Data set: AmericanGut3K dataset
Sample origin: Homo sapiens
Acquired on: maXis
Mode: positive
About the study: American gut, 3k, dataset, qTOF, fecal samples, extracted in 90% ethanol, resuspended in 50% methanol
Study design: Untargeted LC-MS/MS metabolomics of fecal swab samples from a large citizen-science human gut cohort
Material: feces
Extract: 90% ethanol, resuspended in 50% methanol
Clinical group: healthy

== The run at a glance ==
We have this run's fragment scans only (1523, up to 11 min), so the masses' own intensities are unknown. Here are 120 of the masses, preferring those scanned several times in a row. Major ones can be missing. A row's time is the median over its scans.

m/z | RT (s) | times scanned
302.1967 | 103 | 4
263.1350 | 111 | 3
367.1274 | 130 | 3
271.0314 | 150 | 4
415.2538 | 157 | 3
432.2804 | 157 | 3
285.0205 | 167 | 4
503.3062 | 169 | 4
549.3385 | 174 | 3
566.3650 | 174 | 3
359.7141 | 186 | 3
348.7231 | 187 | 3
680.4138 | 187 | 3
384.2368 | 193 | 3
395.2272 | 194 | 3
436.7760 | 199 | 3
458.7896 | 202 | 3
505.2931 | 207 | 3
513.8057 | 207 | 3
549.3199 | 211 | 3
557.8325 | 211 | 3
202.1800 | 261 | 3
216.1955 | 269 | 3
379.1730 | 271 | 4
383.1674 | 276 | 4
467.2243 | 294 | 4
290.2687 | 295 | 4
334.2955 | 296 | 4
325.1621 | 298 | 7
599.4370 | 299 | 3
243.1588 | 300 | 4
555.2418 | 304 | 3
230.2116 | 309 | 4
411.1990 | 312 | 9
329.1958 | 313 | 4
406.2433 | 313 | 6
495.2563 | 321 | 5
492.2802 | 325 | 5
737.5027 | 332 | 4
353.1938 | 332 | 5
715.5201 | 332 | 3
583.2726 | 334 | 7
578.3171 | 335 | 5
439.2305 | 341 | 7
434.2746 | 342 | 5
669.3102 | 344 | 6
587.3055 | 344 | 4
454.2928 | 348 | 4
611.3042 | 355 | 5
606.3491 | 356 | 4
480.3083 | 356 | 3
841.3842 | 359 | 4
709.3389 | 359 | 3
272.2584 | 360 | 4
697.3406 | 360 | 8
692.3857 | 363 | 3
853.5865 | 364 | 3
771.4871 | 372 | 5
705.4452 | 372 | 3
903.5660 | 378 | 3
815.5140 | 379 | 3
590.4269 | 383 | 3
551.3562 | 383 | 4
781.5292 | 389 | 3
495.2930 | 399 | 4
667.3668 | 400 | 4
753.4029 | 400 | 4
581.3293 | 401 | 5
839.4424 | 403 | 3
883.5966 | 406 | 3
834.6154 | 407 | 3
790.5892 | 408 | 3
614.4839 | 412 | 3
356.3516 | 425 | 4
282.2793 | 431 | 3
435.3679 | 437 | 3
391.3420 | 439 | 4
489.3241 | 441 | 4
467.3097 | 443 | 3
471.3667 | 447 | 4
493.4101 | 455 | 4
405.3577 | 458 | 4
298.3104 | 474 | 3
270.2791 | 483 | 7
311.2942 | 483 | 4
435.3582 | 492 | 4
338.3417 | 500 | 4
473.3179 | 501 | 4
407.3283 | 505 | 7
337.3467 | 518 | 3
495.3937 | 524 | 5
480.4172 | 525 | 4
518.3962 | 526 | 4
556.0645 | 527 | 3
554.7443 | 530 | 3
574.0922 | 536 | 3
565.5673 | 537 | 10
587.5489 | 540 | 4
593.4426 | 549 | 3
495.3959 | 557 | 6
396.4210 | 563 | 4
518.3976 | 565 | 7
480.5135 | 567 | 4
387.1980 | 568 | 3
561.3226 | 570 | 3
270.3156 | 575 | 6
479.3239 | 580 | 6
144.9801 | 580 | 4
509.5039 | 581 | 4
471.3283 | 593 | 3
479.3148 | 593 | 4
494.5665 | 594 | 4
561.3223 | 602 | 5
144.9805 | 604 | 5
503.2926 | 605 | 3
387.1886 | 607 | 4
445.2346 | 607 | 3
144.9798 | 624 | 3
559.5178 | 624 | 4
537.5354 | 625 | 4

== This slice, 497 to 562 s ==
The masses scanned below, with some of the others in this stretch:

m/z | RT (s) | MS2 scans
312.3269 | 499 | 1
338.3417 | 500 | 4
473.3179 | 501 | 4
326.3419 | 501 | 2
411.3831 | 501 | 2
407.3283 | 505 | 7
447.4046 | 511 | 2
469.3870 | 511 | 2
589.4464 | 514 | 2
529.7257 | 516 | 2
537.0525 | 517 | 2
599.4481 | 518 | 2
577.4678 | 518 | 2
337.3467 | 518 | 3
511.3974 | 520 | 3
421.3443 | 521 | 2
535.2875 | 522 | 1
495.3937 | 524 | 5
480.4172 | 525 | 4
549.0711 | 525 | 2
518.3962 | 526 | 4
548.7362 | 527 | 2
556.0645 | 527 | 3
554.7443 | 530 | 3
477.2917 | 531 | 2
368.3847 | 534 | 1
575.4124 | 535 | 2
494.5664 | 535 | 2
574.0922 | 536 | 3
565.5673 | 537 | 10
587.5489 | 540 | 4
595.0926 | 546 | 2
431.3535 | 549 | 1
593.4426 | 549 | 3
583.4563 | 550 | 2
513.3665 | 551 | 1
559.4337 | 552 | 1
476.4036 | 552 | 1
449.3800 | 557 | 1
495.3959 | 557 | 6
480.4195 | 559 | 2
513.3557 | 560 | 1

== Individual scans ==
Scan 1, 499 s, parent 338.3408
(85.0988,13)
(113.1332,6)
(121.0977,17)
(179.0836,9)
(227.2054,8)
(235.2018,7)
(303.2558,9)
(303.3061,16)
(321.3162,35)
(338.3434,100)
Composition C22H44NO+; not identified further.

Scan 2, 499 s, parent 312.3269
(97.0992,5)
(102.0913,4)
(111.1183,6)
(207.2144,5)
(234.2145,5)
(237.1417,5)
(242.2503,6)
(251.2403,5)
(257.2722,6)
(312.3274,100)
Best ion formula, uncertain: C20H42NO+.

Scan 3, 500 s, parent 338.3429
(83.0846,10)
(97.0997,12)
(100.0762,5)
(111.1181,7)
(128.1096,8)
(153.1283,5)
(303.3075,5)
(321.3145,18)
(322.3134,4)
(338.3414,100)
Composition C22H44NO+; not identified further. This scan alone may not settle the call.

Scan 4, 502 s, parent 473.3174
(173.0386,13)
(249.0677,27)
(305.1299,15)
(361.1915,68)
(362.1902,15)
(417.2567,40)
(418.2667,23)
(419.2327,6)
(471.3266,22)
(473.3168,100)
C29H46O3P+; most likely C29H45O3P as [M+H]+. No structure assigned. Confidence 0.86. Class: Benzene and substituted derivatives.
Assigned peaks:
  473.3168 C29H46O3P+ (precursor)
  417.2567 C25H38O3P+ (C4H8 lost)
  361.1915 C21H30O3P+ (C8H16 lost)
  305.1299 C17H22O3P+ (C12H24 lost)
Possible structures for C29H45O3P [M+H]+ (probability):
  CC(C)(C)c1ccc(OP(C)(=O)Oc2ccc(C(C)(C)C)cc2C(C)(C)C)c(C(C)(C)C)c1 0.25
  bis(2,4-ditert-butylphenyl) methyl phosphite, COP(Oc1ccc(C(C)(C)C)cc1C(C)(C)C)Oc1ccc(C(C)(C)C)cc1C(C)(C)C 0.14
  Cc1cc(C(C)(C)C)c(OP(O)Oc2ccc(C(C)(C)C)cc2C(C)(C)C)c(C(C)(C)C)c1 0.11
  not listed 0.50

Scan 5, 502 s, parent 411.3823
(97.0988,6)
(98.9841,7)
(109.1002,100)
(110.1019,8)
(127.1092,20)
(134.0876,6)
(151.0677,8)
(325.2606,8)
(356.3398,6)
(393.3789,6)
C26H51O3+; most likely C26H50O3 as [M+H]+. No structure assigned. This scan alone may not settle the call. Confidence 0.74.
Assigned peaks:
  109.1002 C8H13+
Possible structures for C26H50O3 [M+H]+ (probability):
  4-(oxolan-2-yl)butan-2-yl octadecanoate, CCCCCCCCCCCCCCCCCC(=O)OC(C)CCC1CCCO1 0.13
  not listed 0.87

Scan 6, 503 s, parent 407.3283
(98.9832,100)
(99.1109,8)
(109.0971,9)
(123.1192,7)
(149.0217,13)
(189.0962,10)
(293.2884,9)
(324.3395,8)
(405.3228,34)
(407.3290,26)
Best ion formula, uncertain: C22H48O4P+. Confidence 0.81. Class: Organic phosphoric acids and derivatives.
Assigned peaks:
  98.9832 H4O4P+
Possible structures for C22H47O4P [M+H]+ (probability):
  docosyl dihydrogen phosphate, CCCCCCCCCCCCCCCCCCCCCCOP(=O)(O)O 0.11
  bis(7-methyldecyl) hydrogen phosphate, CCCC(C)CCCCCCOP(=O)(O)OCCCCCCC(C)CCC 0.05
  diundecyl hydrogen phosphate, CCCCCCCCCCCOP(=O)(O)OCCCCCCCCCCC 0.04
  tert-butyl octadecyl hydrogen phosphate, CCCCCCCCCCCCCCCCCCOP(=O)(O)OC(C)(C)C 0.03
  not listed 0.77

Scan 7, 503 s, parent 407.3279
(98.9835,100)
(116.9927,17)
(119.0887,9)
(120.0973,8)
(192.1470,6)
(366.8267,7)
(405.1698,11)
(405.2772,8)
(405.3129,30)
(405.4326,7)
Best ion formula, uncertain: C22H48O4P+. Confidence 0.64. Class: Organic phosphoric acids and derivatives.
Assigned peaks:
  98.9835 H4O4P+
Possible structures for C22H47O4P [M+H]+ (probability):
  docosyl dihydrogen phosphate, CCCCCCCCCCCCCCCCCCCCCCOP(=O)(O)O 0.17
  not listed 0.83

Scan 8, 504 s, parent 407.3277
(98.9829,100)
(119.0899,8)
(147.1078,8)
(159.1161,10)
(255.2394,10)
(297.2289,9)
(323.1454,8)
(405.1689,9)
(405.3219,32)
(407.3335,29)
Best ion formula, uncertain: C22H48O4P+. This scan alone may not settle the call.

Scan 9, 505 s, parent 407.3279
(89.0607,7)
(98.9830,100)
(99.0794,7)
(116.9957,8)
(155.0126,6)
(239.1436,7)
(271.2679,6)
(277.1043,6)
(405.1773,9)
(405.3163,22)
Best ion formula, uncertain: C22H48O4P+. This scan alone may not settle the call. Confidence 0.80.
Assigned peaks:
  99.0794 C6H11O+
  98.9830 H4O4P+

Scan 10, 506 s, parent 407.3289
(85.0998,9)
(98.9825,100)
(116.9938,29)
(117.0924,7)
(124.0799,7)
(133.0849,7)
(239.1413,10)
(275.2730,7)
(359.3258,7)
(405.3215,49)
Best ion formula, uncertain: C22H48O4P+. This scan alone may not settle the call. Much of the strong signal is not assigned to this ion.

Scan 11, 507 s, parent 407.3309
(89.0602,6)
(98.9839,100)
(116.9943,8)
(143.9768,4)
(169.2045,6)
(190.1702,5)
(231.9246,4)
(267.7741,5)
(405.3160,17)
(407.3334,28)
Best ion formula, uncertain: C22H48O4P+. This scan alone may not settle the call. Confidence 0.77.
Assigned peaks:
  98.9839 H4O4P+

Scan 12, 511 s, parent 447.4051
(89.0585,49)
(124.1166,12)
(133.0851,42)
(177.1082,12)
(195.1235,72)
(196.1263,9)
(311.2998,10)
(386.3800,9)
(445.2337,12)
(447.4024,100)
Best ion formula, uncertain: C26H55O5+. Confidence 0.58.
Assigned peaks:
  447.4024 C26H55O5+ (precursor)
  195.1235 C8H19O5+
Possible structures for C26H54O5 [M+H]+ (probability):
  2-[2-[2-(2-octadecoxyethoxy)ethoxy]ethoxy]ethanol, CCCCCCCCCCCCCCCCCCOCCOCCOCCOCCO 0.31
  not listed 0.69

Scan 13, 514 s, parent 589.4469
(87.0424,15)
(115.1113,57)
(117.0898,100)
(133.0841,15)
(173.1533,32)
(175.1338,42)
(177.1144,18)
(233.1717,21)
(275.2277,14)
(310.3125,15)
Best ion formula, uncertain: C36H61O6+. This scan alone may not settle the call. Confidence 0.82.
Assigned peaks:
  173.1533 C10H21O2+
  117.0898 C6H13O2+
  115.1113 C7H15O+

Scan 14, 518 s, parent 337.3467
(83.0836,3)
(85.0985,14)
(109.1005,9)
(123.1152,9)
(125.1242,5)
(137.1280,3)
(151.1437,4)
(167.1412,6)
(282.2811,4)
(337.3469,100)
Composition C23H45O+; not identified further. This scan alone may not settle the call.

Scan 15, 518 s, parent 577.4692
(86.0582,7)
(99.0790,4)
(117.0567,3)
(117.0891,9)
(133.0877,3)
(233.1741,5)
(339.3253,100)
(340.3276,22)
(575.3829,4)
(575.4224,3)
Best ion formula, uncertain: C32H65O8+. This scan alone may not settle the call. Confidence 0.81.
Assigned peaks:
  339.3253 C22H43O2+
  233.1741 C12H25O4+
Possible structures for C32H64O8 [M+H]+ (probability):
  CCCCCCCCCCCCCCCCCC(=O)OCCCCOCCOCCOCCOCCOCCO 0.10
  CCCCCCCCC=CCCCCCCCCOCCOCCOCCOCCOCCOCCOCCO 0.03
  not listed 0.87

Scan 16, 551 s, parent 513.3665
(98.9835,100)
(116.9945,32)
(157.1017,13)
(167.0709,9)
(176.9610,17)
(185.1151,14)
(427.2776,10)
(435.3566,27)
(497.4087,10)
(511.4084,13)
By mass alone: 167.0709 C9H11O3+, 157.1017 C12H13+.

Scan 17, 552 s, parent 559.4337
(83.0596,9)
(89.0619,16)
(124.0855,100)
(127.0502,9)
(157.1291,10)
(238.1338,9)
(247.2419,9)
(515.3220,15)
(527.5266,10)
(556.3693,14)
By mass alone: 83.0596 C4H7N2+.

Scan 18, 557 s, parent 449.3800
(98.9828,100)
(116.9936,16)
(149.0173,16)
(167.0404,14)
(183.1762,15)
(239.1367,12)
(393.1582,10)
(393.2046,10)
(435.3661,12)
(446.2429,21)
Unknown.

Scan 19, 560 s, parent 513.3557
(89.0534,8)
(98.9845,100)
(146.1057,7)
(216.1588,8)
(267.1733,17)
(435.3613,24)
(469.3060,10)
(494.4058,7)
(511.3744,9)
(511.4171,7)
A weak lead: LPG O-19:0, C25H53O8P, [M+H]+. Confidence 0.54.
Assigned peaks:
  435.3613 C24H52O4P+ (CH2O4 lost)
  267.1733 C19H23O+
  98.9845 H4O4P+

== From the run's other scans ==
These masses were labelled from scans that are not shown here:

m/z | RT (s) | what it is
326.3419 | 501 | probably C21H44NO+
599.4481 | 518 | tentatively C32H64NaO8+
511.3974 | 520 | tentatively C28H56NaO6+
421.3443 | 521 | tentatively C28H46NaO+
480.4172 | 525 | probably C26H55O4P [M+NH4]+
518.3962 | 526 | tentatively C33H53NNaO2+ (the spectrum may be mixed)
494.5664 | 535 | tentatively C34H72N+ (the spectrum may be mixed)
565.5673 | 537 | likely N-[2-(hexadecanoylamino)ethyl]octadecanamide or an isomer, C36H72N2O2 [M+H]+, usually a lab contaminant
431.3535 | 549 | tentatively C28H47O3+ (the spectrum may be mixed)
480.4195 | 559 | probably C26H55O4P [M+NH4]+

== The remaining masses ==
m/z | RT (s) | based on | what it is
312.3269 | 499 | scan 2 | tentatively C20H42NO+
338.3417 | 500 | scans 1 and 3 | probably C22H44NO+
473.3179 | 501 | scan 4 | probably C29H45O3P [M+H]+
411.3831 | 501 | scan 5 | probably C26H50O3 [M+H]+
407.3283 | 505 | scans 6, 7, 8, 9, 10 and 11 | tentatively C22H48O4P+
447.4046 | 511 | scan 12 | tentatively C26H55O5+
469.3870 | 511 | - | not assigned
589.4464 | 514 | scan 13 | tentatively C36H61O6+
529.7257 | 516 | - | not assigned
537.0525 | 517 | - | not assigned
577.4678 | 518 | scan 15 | tentatively C32H65O8+
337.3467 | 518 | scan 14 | probably C23H45O+
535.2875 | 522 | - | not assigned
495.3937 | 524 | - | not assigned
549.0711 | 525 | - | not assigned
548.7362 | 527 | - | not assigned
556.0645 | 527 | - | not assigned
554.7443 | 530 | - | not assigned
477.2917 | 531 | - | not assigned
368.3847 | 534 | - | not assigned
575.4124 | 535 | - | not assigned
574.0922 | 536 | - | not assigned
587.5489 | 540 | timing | probably [M+Na]+ of the molecule that gives 565.5673 (likely N-[2-(hexadecanoylamino)ethyl]octadecanamide or an isomer), usually a lab contaminant
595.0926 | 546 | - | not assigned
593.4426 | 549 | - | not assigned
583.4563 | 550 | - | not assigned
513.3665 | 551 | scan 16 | not assigned
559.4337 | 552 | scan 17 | not assigned
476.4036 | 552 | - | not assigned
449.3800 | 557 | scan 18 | not assigned
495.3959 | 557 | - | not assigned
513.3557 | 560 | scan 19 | tentatively LPG O-19:0, C25H53O8P [M+H]+

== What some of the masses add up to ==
- At 537 s, 2 masses probably come from one molecule, likely N-[2-(hexadecanoylamino)ethyl]octadecanamide or an isomer (C36H72N2O2), usually a lab contaminant: 565.5673 [M+H]+ and 587.5489 [M+Na]+.